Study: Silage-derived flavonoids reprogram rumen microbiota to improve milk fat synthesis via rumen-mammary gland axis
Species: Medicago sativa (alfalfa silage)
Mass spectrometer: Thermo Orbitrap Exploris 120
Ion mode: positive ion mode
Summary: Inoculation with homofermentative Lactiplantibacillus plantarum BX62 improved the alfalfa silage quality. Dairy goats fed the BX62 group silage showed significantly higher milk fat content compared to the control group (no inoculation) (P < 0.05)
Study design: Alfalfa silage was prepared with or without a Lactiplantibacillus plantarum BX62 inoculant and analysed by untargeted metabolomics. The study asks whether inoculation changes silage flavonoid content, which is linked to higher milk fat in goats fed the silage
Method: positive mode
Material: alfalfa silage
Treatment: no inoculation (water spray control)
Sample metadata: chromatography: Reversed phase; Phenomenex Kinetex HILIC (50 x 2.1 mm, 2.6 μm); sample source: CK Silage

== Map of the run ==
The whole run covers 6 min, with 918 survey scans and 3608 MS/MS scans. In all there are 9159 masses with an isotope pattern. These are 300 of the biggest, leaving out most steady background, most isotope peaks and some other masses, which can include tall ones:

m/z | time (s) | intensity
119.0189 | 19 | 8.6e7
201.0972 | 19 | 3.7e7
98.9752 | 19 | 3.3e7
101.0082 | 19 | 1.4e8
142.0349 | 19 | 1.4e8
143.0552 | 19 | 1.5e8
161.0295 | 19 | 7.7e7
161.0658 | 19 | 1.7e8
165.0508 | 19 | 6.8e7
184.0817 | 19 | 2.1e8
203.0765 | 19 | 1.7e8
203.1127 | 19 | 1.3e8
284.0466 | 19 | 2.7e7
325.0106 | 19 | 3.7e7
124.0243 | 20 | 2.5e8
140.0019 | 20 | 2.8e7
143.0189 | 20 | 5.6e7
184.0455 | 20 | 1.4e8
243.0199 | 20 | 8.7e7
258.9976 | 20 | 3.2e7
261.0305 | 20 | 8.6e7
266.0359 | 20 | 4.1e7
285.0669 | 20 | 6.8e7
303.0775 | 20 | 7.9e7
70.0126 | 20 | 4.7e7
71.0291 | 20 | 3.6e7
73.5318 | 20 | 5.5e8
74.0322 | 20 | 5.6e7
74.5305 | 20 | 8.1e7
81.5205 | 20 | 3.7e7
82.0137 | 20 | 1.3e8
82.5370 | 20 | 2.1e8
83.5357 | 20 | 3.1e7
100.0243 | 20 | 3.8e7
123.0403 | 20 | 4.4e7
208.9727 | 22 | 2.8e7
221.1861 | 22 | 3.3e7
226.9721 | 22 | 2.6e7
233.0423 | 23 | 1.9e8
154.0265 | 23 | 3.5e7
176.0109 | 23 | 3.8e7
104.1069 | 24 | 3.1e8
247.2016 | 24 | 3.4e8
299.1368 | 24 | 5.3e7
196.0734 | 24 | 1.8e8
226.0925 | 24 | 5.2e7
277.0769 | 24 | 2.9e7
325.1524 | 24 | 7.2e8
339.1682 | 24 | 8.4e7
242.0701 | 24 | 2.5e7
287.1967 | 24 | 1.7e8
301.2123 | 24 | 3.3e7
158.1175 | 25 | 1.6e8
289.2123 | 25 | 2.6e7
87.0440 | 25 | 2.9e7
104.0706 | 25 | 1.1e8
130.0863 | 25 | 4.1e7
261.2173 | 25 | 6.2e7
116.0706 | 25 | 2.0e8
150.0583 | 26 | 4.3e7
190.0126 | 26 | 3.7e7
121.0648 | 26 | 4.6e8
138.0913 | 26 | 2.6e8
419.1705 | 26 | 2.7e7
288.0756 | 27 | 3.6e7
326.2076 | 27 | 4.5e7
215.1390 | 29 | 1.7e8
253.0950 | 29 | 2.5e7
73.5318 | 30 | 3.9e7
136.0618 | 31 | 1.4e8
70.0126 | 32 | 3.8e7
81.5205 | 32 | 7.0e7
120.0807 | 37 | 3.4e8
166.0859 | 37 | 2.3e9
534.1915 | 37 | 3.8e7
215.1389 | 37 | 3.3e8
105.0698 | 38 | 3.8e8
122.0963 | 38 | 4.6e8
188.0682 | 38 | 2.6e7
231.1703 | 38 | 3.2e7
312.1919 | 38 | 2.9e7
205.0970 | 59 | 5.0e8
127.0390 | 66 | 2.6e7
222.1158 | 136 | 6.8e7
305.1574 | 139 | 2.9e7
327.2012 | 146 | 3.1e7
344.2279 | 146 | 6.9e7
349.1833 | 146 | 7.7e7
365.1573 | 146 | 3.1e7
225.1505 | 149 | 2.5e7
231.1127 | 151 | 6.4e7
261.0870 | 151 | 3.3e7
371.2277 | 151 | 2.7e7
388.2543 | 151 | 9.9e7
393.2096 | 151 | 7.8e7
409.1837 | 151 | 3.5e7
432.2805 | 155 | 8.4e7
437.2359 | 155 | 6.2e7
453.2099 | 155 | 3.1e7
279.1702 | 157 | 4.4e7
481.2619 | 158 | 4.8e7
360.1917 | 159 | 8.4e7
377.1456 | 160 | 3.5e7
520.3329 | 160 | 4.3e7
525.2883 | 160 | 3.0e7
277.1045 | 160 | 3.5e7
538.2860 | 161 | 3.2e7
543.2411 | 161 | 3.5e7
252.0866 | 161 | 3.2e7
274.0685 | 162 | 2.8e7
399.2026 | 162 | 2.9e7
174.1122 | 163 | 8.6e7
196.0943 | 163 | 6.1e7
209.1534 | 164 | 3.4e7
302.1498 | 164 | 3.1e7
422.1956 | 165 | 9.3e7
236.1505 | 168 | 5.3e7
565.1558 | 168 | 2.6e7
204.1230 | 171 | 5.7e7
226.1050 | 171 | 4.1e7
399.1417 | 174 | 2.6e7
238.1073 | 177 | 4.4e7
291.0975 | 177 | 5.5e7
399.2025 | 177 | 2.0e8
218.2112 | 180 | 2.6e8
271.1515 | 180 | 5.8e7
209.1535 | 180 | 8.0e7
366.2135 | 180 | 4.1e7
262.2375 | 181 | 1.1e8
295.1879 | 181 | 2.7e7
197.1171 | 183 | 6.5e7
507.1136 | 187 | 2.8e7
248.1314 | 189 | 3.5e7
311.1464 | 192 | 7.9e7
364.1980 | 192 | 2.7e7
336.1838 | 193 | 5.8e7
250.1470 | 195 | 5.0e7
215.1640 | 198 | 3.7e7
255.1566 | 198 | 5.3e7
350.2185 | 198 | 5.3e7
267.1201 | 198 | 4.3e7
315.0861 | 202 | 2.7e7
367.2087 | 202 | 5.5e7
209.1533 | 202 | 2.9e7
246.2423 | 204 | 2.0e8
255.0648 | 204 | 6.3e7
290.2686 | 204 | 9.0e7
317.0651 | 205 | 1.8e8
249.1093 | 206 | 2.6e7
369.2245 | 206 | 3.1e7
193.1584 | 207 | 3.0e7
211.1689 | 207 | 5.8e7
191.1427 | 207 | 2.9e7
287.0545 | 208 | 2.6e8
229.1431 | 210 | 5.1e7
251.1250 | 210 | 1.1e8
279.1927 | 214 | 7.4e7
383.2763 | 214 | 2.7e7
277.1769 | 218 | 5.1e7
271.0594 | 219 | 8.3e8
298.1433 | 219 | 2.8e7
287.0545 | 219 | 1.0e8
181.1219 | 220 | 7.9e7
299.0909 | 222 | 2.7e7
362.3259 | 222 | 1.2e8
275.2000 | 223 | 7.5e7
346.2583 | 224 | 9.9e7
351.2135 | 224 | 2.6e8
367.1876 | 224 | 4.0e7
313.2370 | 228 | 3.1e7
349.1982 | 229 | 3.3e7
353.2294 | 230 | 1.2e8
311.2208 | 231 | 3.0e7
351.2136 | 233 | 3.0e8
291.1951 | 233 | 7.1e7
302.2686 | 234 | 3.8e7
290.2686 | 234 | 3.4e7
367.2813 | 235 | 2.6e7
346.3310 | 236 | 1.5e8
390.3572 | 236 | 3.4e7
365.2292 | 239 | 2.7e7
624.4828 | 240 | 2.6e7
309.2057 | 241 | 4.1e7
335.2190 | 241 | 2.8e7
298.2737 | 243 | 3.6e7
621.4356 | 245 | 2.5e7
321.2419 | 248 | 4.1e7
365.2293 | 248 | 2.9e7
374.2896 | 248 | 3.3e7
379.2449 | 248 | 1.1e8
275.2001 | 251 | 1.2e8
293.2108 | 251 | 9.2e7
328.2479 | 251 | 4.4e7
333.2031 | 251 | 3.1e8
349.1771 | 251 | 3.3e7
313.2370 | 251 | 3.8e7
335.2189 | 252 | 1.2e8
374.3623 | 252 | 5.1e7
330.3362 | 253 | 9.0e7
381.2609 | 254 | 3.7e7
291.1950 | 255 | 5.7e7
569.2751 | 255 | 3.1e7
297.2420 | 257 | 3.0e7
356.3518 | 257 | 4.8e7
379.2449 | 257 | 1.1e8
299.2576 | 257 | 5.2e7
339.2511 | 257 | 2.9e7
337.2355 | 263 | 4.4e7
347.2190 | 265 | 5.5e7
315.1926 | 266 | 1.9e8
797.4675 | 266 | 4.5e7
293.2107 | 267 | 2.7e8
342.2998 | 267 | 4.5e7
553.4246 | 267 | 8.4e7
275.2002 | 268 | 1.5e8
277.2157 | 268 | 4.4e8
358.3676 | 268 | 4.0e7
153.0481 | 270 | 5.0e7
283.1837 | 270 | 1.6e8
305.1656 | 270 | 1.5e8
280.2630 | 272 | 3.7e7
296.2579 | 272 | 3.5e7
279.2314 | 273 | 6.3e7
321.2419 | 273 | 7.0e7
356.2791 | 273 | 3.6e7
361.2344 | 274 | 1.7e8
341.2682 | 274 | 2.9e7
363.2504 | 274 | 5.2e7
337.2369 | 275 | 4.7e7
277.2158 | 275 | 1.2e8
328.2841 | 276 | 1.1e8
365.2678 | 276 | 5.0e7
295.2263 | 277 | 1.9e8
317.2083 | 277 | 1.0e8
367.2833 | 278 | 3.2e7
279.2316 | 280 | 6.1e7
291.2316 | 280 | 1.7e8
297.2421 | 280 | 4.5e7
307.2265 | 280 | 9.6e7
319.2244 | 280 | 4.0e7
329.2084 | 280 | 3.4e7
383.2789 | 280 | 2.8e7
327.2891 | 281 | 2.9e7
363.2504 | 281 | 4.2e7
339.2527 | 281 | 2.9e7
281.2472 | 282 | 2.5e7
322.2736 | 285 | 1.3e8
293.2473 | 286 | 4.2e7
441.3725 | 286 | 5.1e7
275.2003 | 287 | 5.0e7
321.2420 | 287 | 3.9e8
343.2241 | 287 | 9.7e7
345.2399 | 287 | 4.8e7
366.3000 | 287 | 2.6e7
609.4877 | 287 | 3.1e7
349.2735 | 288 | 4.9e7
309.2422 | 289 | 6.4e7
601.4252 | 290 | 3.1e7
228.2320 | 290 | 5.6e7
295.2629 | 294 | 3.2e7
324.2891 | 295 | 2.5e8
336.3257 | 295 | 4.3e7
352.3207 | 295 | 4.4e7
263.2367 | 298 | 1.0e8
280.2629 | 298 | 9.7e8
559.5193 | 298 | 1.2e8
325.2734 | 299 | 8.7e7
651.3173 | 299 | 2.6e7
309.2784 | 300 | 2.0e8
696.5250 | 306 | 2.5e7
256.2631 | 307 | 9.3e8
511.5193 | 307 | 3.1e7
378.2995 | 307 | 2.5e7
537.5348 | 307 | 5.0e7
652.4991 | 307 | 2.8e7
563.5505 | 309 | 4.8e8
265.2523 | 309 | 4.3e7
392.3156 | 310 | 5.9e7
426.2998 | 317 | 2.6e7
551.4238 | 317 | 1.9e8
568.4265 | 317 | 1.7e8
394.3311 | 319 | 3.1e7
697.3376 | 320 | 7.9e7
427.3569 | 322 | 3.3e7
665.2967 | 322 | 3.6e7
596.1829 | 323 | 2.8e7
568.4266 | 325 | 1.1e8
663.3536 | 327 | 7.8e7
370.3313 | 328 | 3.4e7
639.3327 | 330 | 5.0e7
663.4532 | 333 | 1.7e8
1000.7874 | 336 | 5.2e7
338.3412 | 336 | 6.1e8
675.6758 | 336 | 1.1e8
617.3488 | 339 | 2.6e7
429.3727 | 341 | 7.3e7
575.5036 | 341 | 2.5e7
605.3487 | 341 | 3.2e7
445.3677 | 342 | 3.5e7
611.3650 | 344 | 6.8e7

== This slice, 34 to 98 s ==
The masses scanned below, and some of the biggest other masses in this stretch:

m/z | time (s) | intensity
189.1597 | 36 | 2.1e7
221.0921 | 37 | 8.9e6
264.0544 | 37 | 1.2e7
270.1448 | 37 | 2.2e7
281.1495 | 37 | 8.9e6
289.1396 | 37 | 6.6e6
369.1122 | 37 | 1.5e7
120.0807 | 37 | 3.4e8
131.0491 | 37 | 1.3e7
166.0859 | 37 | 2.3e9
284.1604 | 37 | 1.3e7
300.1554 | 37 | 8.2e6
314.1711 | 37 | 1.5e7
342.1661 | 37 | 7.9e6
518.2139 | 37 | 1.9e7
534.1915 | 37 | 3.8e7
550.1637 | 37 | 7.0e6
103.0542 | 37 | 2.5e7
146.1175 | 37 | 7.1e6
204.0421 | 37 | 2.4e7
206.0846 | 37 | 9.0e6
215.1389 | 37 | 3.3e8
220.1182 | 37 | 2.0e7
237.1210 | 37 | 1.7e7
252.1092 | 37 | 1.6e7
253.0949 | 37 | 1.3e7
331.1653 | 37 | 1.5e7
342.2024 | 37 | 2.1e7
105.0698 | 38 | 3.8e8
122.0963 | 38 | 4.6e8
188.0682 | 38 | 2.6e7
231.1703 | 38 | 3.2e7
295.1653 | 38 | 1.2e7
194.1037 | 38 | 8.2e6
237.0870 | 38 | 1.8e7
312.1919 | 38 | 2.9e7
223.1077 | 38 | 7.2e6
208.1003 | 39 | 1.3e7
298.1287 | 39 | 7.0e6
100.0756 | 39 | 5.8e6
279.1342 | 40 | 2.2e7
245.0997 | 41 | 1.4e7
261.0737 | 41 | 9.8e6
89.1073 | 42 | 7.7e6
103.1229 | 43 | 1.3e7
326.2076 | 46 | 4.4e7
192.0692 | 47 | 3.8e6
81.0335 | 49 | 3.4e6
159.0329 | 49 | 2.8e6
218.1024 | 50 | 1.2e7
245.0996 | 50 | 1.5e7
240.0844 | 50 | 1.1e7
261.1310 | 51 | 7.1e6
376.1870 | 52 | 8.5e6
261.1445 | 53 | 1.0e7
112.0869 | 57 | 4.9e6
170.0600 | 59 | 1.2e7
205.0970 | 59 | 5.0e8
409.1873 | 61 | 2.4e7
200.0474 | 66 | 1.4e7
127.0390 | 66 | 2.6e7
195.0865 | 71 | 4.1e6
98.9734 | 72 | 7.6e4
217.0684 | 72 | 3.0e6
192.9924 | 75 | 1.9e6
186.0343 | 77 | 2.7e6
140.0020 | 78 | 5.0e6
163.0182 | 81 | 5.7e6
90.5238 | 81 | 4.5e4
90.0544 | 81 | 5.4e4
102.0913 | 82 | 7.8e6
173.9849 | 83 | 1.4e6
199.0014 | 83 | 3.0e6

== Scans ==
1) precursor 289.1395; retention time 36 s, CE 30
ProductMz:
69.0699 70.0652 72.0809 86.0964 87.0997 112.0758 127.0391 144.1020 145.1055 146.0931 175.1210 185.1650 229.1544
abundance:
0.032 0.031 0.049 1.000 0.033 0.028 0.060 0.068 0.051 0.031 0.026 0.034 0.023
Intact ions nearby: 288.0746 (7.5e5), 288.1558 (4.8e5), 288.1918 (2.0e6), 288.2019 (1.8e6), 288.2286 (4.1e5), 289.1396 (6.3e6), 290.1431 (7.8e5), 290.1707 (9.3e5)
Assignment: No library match. Ranked ion formulas (unconfirmed): C12H21N2O6+, score 0.84. Top candidate: [M+H]+ of C12H20N2O6. Under C12H21N2O6+: assigned ions: 144.1020 C7H14NO2+, 127.0391 C6H7O3+, 86.0964 C5H12N+, 72.0809 C4H10N+.

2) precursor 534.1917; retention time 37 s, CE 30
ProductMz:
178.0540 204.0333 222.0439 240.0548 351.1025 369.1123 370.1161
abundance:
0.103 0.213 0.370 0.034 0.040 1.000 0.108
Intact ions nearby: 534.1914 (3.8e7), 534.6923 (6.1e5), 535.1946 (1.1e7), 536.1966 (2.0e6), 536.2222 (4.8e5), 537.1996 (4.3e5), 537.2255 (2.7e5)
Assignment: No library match. Ranked ion formulas (unconfirmed): C28H33NNaO6S+, score 0.09.

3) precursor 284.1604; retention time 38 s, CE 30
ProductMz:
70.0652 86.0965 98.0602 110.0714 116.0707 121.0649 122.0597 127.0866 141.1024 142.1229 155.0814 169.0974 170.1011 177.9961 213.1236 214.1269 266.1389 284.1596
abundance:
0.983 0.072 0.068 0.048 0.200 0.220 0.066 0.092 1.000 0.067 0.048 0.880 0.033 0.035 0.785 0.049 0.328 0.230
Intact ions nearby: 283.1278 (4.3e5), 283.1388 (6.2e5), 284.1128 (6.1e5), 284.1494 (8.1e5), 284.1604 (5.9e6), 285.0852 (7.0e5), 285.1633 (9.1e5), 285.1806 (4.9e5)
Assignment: Likely Ala-Pro-Pro, CC(N)C(=O)N1CCCC1C(=O)N1CCCC1C(=O)O or a close isomer (C13H21N3O4, [M+H]+).
Peak assignments: 70.0652 C4H8N+; 86.0965 C5H12N+; 98.0602 C5H8NO+; 110.0714 C5H8N3+; 116.0707 C5H10NO2+; 121.0649 C8H9O+; 122.0597 C7H8NO+; 127.0866 C6H11N2O+; 141.1024 C7H13N2O+; 142.1229 C8H16NO+; 155.0814 C7H11N2O2+; 169.0974 C8H13N2O2+; 213.1236 C10H17N2O3+; 284.1596 C13H22N3O4+ precursor

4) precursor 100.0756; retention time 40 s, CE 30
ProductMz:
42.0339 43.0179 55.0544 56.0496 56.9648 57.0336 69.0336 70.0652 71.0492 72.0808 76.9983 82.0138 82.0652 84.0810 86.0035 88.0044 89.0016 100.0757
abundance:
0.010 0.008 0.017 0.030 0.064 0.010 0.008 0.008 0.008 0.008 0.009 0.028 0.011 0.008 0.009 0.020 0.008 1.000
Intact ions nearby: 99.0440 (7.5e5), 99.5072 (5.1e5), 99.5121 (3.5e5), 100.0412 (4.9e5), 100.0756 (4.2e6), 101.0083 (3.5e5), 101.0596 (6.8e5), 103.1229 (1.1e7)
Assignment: Ion formula C5H10NO+; adduct and structure open.

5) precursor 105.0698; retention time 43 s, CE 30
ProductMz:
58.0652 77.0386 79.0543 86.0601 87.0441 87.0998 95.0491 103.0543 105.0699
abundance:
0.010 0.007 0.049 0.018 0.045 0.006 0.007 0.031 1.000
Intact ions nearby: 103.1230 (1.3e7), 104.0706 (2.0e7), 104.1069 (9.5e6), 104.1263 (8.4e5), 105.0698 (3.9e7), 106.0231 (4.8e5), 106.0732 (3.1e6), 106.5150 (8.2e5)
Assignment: Tentative composition C8H9+. Possibly formed in the source.

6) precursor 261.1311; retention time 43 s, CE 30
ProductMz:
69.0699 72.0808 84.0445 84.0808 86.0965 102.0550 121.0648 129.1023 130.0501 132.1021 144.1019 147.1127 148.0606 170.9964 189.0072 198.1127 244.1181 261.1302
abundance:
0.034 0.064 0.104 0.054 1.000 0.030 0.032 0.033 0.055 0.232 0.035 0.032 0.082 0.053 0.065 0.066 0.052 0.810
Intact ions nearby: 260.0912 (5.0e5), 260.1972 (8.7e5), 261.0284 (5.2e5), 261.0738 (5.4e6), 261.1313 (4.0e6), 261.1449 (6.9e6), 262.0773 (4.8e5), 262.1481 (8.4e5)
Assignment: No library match. No confident formula. Small ions: 132.1021 C6H14NO2+, 86.0965 C5H12N+, 84.0808 C5H10N+, 84.0445 C4H6NO+, 72.0808 C4H10N+. The spectrum may be mixed.

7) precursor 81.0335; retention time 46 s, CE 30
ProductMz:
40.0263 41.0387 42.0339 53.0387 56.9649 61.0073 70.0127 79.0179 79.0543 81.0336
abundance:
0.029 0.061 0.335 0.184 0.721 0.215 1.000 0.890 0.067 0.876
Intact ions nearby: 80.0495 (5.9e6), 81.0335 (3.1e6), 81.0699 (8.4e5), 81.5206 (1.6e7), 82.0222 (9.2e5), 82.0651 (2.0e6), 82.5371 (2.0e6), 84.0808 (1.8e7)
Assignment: Likely formula C5H4O ([M+H]+, ion C5H5O+). The spectrum may be mixed.

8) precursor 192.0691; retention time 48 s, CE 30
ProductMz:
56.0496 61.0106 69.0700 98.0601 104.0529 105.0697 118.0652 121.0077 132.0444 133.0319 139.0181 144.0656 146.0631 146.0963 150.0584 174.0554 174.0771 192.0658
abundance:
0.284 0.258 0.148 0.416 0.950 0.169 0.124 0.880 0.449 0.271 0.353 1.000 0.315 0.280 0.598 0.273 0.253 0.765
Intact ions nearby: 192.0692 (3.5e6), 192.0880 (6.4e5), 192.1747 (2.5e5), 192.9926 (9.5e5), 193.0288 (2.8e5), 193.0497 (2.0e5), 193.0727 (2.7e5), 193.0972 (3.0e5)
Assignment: Tentatively N-acetyl-dl-methionine, CSCCC(NC(C)=O)C(=O)O or a related isomer (C7H13NO3S, [M+H]+).
Possible structures for C7H13NO3S [M+H]+ (probability): N-acetyl-dl-methionine, CSCCC(NC(C)=O)C(=O)O (0.46); not listed (0.54)
Peak assignments: 56.0496 C3H6N+; 61.0106 C2H5S+; 69.0700 C5H9+; 98.0601 C5H8NO+; 104.0529 C4H10NS+; 133.0319 C5H9O2S+; 144.0656 C6H10NO3+; 146.0631 C6H12NOS+; 150.0584 C5H12NO2S+

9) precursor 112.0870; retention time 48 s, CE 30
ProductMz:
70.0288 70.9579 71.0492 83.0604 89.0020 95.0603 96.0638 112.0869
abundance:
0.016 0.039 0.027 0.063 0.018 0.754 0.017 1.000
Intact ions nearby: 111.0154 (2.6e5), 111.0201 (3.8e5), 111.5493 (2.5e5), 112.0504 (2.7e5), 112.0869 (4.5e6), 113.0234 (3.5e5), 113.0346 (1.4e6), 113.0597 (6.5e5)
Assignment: [M+H]+ of C5H9N3; best candidate, uncertain: Histamine, NCCc1c[nH]cn1. The call may need more than this one scan.
Possible structures for C5H9N3 [M+H]+ (probability): Histamine, NCCc1c[nH]cn1 (0.68); not listed (0.32)
Peak assignments: 83.0604 C4H7N2+; 95.0603 C5H7N2+; 112.0869 C5H10N3+ precursor

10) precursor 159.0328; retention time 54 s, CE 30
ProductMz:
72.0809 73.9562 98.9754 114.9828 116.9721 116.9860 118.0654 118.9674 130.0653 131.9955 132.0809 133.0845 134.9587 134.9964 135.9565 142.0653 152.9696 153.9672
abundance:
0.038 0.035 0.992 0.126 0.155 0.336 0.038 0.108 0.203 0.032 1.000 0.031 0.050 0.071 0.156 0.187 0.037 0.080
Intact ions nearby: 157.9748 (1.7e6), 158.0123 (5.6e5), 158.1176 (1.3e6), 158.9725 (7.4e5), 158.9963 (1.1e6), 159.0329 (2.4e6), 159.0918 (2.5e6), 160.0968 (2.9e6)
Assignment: Reads as inorganic or metal-containing ion. This scan alone may not settle the call. The spectrum may be mixed.

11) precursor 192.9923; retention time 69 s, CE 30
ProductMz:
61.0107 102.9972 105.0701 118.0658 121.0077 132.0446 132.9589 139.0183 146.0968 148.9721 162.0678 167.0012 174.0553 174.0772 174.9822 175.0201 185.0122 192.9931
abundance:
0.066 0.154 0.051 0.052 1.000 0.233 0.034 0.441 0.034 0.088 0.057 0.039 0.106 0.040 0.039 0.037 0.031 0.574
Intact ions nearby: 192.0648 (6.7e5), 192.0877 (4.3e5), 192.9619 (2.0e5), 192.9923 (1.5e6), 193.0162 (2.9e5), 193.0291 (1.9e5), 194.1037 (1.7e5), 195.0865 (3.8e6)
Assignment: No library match. No confident formula.

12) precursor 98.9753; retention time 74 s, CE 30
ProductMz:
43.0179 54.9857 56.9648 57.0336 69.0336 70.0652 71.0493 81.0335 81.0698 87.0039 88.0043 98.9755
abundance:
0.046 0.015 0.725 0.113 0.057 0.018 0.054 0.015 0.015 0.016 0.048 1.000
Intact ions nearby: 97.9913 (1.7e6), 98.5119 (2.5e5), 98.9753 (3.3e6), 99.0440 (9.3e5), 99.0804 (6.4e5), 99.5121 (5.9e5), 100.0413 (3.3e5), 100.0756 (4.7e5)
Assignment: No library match. No confident formula. Precursor loses C2H2O to 56.9648.

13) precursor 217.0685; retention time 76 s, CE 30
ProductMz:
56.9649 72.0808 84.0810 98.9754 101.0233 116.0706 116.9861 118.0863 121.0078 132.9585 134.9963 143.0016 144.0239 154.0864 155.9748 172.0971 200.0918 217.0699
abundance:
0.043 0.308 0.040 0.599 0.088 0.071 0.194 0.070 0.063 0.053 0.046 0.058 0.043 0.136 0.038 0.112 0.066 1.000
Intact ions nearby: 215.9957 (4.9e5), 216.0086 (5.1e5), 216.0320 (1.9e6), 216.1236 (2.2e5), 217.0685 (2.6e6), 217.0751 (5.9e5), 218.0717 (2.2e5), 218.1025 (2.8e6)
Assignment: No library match. No confident formula.

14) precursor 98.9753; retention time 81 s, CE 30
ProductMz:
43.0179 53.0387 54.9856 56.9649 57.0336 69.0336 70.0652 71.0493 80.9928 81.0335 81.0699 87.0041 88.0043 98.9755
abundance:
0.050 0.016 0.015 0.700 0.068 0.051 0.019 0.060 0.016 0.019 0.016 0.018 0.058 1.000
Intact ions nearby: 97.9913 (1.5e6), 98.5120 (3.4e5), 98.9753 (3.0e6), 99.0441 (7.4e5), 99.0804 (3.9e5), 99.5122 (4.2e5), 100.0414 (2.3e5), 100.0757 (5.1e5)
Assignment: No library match. No confident formula. Precursor loses C2H2O to 56.9649.

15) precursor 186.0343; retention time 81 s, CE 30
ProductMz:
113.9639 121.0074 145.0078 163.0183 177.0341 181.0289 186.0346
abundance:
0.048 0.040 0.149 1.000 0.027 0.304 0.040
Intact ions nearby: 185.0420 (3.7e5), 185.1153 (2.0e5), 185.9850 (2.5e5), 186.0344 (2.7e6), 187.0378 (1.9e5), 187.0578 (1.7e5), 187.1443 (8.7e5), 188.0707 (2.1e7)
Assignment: Reads as metal adduct ion.

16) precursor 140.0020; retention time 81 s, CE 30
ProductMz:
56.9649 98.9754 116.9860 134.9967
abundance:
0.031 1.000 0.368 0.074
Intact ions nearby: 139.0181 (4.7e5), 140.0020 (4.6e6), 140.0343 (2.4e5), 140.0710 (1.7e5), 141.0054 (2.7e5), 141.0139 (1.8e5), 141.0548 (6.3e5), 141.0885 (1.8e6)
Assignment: Reads as inorganic or metal-containing ion.

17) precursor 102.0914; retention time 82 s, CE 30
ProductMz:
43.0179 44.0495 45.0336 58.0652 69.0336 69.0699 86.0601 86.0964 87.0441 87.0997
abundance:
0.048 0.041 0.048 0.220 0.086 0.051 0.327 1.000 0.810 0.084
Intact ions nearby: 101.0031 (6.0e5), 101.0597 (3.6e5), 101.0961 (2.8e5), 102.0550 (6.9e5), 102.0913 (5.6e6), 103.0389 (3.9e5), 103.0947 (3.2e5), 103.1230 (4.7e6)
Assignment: Ion formula C5H12NO+; adduct and structure open.

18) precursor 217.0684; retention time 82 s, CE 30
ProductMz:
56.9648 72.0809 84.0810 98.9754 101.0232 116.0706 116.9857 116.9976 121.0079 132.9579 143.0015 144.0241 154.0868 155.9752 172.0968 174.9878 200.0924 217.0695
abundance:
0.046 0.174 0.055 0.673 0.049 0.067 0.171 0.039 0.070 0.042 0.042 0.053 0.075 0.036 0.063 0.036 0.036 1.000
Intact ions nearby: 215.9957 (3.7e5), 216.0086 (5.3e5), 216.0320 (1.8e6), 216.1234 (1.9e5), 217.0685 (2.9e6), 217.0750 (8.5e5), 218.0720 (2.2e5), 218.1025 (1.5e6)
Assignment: Tentative composition C7H14NaO6+. Another ion of the same compound would help confirm this. Much of the strong signal is not assigned to this ion.

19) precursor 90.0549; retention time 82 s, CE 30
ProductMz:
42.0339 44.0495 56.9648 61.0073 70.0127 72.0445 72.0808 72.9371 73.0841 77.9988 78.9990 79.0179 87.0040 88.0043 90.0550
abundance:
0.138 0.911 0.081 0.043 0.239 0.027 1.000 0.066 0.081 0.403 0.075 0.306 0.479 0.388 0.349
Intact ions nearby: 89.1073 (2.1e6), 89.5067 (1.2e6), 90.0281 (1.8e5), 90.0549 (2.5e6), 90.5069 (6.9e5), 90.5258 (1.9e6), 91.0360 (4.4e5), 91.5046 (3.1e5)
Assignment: Ion formula C3H8NO2+; adduct and structure open. Much of the strong signal is not assigned to this ion. The spectrum may be mixed.

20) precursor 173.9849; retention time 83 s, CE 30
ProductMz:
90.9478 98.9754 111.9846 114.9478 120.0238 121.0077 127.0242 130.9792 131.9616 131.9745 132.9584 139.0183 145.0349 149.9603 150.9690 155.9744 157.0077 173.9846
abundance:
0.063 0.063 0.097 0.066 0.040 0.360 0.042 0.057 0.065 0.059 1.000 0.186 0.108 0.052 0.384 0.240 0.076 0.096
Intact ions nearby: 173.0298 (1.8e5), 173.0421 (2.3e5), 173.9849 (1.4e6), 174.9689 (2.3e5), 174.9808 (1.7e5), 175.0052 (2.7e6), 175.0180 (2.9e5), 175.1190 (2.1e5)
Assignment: Reads as inorganic or metal-containing ion.

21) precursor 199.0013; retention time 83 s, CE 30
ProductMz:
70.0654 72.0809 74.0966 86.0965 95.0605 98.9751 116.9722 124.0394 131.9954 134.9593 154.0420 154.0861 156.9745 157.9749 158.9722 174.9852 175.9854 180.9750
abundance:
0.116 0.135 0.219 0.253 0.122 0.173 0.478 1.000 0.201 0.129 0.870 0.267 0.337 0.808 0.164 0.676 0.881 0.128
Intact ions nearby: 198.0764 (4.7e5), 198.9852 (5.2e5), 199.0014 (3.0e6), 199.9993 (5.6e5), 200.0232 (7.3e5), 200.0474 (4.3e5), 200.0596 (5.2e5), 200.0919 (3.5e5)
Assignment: Reads as inorganic or metal-containing ion. This scan alone may not settle the call.

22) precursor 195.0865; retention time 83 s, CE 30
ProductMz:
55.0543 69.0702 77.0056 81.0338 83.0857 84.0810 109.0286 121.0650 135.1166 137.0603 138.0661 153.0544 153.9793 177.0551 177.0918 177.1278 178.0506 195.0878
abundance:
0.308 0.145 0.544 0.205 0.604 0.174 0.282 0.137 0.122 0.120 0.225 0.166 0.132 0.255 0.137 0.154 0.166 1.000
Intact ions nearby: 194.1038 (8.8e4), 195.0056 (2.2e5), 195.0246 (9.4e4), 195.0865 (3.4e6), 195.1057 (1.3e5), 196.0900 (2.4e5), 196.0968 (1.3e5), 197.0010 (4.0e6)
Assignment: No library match. No confident formula. Small ions: 138.0661 C6H8N3O+, 84.0810 C5H10N+, 55.0543 C4H7+.

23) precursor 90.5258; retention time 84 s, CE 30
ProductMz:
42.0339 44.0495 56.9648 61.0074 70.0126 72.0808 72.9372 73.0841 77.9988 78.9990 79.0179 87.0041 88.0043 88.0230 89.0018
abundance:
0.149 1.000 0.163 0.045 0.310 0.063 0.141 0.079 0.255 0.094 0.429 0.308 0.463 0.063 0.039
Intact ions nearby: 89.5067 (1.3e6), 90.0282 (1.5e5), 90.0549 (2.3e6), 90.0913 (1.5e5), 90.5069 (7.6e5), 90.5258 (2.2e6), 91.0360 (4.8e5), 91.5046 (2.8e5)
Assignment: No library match. No confident formula. The spectrum may be mixed.

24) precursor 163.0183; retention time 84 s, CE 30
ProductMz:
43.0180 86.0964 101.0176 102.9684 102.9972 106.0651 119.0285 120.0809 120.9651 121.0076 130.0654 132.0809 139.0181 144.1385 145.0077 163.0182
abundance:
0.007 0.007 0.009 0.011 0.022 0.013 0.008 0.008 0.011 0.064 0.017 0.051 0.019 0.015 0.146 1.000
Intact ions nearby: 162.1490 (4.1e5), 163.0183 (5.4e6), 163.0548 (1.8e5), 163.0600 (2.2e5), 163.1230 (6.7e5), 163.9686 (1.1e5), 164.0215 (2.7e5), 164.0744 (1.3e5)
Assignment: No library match. No confident formula. Precursor loses H2O to 145.0077, C2H2O to 121.0076, C2H4O2 to 102.9972.

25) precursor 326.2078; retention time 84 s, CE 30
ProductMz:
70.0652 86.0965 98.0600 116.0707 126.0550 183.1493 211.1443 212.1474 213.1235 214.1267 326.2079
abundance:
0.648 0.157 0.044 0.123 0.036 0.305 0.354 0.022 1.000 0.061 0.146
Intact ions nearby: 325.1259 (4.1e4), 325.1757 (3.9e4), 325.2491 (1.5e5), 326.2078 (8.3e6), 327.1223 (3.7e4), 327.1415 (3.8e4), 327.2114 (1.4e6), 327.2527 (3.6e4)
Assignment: Tentatively Ile-Pro-Pro, CCC(C)C(N)C(=O)N1CCCC1C(=O)N1CCCC1C(=O)O or a related isomer (C16H27N3O4, [M+H]+).
Peak assignments: 70.0652 C4H8N+; 86.0965 C5H12N+; 98.0600 C5H8NO+; 116.0707 C5H10NO2+; 183.1493 C10H19N2O+; 211.1443 C11H19N2O2+; 213.1235 C10H17N2O3+; 326.2079 C16H28N3O4+ precursor

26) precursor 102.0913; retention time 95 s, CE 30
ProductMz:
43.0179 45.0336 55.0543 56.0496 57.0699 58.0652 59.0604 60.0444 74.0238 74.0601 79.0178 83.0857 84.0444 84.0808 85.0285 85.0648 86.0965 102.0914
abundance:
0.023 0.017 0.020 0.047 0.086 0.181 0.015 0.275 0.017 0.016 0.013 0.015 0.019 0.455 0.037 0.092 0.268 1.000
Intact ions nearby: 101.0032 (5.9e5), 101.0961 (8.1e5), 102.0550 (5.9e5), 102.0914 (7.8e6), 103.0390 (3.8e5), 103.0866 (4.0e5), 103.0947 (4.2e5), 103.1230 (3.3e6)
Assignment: Ion formula C5H12NO+; adduct and structure open.
Peak assignments: 43.0179 C2H3O+; 55.0543 C4H7+; 56.0496 C3H6N+; 57.0699 C4H9+; 58.0652 C3H8N+; 60.0444 C2H6NO+; 84.0808 C5H10N+; 85.0648 C5H9O+; 102.0914 C5H12NO+ precursor

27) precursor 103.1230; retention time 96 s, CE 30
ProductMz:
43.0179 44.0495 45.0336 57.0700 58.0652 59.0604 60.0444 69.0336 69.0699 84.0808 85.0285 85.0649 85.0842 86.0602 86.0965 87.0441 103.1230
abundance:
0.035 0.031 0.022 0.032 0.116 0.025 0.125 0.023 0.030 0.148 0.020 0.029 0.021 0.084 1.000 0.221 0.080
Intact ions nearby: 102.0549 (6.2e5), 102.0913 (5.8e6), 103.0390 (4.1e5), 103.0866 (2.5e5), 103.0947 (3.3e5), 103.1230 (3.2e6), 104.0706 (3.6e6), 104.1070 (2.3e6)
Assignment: [M+H]+ of C5H14N2: Cadaverine, NCCCCCN.
Possible structures for C5H14N2 [M+H]+ (probability): Cadaverine, NCCCCCN (0.91); not listed (0.09)
Peak assignments: 58.0652 C3H8N+; 86.0965 C5H12N+; 103.1230 C5H15N2+ precursor

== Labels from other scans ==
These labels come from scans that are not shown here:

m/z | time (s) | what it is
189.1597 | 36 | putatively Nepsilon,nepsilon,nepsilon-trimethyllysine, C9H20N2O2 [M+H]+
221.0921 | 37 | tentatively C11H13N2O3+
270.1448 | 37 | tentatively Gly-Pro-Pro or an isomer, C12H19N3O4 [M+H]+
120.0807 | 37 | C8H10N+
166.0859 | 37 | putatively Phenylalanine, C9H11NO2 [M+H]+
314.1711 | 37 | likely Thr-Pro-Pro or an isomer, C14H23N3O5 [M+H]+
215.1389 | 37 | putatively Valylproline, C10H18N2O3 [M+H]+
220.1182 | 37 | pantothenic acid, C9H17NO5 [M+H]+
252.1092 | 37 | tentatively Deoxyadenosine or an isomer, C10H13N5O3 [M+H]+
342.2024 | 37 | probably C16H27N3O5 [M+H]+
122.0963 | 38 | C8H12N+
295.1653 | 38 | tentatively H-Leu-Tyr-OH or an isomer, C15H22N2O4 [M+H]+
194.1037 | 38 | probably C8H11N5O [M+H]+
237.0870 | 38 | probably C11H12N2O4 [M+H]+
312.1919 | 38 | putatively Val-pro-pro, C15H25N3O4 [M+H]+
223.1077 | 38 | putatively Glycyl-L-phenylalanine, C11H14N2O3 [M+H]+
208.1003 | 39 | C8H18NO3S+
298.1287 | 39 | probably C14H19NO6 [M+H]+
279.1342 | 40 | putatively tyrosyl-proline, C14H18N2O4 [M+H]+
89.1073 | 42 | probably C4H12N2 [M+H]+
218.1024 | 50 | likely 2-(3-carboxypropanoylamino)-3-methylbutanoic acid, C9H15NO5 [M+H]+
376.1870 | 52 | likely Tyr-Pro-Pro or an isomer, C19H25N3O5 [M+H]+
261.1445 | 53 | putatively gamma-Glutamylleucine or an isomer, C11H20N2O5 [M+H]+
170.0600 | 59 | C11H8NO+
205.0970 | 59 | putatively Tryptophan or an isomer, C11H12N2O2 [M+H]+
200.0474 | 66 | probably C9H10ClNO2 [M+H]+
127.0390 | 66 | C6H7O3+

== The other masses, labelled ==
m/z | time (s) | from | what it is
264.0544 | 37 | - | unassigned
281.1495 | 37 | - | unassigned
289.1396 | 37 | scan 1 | unassigned
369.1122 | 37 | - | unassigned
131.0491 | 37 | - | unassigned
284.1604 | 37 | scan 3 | likely Ala-Pro-Pro or an isomer, C13H21N3O4 [M+H]+
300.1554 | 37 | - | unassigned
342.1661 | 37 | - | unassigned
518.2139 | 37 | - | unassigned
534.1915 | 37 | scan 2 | unassigned
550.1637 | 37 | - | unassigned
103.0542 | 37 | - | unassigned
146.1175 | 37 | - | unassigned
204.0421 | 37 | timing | probably [M+K]+ of the molecule that gives 166.0859 (putatively Phenylalanine)
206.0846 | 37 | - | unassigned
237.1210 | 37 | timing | probably [M+Na]+ of the molecule that gives 215.1389 (putatively Valylproline)
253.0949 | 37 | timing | probably [M+K]+ of the molecule that gives 215.1389 (putatively Valylproline)
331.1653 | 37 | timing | probably [2M+H]+ of the molecule that gives 166.0859 (putatively Phenylalanine)
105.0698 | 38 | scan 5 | tentatively C8H9+
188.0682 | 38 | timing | probably [M+Na]+ of the molecule that gives 166.0859 (putatively Phenylalanine)
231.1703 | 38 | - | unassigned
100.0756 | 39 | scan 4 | probably C5H10NO+
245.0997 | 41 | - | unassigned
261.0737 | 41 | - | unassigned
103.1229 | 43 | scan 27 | Cadaverine, C5H14N2 [M+H]+
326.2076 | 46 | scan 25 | tentatively Ile-Pro-Pro or an isomer, C16H27N3O4 [M+H]+
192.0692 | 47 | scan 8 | tentatively N-acetyl-dl-methionine or an isomer, C7H13NO3S [M+H]+
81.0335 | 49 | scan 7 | probably C5H4O [M+H]+ (the spectrum may be mixed)
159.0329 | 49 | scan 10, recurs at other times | probably an inorganic or metal-containing ion (perhaps background, or a peak's tail)
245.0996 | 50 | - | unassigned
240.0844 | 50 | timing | probably [M+Na]+ of the molecule that gives 218.1024 (C9H15NO5)
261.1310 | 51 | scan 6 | unassigned
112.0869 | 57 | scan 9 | tentatively Histamine, C5H9N3 [M+H]+
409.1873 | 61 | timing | probably [2M+H]+ of the molecule that gives 205.0970 (putatively Tryptophan or an isomer)
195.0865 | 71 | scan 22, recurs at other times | unassigned (perhaps background, or a peak's tail)
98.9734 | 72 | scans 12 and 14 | unassigned
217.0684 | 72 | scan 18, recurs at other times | tentatively C7H14NaO6+ (the spectrum may be mixed) (perhaps background, or a peak's tail)
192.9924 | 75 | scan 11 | unassigned
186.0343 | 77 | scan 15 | probably a metal adduct ion
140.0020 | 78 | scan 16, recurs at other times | probably an inorganic or metal-containing ion (perhaps background, or a peak's tail)
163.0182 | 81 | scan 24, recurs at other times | unassigned (perhaps background, or a peak's tail)
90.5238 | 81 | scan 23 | unassigned
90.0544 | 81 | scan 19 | probably C3H8NO2+ (the spectrum may be mixed)
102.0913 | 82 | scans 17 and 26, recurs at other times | probably C5H12NO+ (perhaps background, or a peak's tail)
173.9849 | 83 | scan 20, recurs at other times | probably an inorganic or metal-containing ion (perhaps background, or a peak's tail)
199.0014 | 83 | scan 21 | probably an inorganic or metal-containing ion

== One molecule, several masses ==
- At 37 s, 4 masses probably come from one molecule, putatively Phenylalanine (C9H11NO2): 166.0859 [M+H]+, 188.0682 [M+Na]+, 204.0421 [M+K]+ and 331.1653 [2M+H]+.
- At 37 s, 3 masses probably come from one molecule, putatively Valylproline (C10H18N2O3): 215.1389 [M+H]+, 237.1210 [M+Na]+ and 253.0949 [M+K]+.
- At 50 s, 2 masses probably come from one molecule, likely 2-(3-carboxypropanoylamino)-3-methylbutanoic acid (C9H15NO5): 218.1024 [M+H]+ and 240.0844 [M+Na]+.
- At 59 s, 2 masses probably come from one molecule, putatively Tryptophan or an isomer (C11H12N2O2): 205.0970 [M+H]+ and 409.1873 [2M+H]+.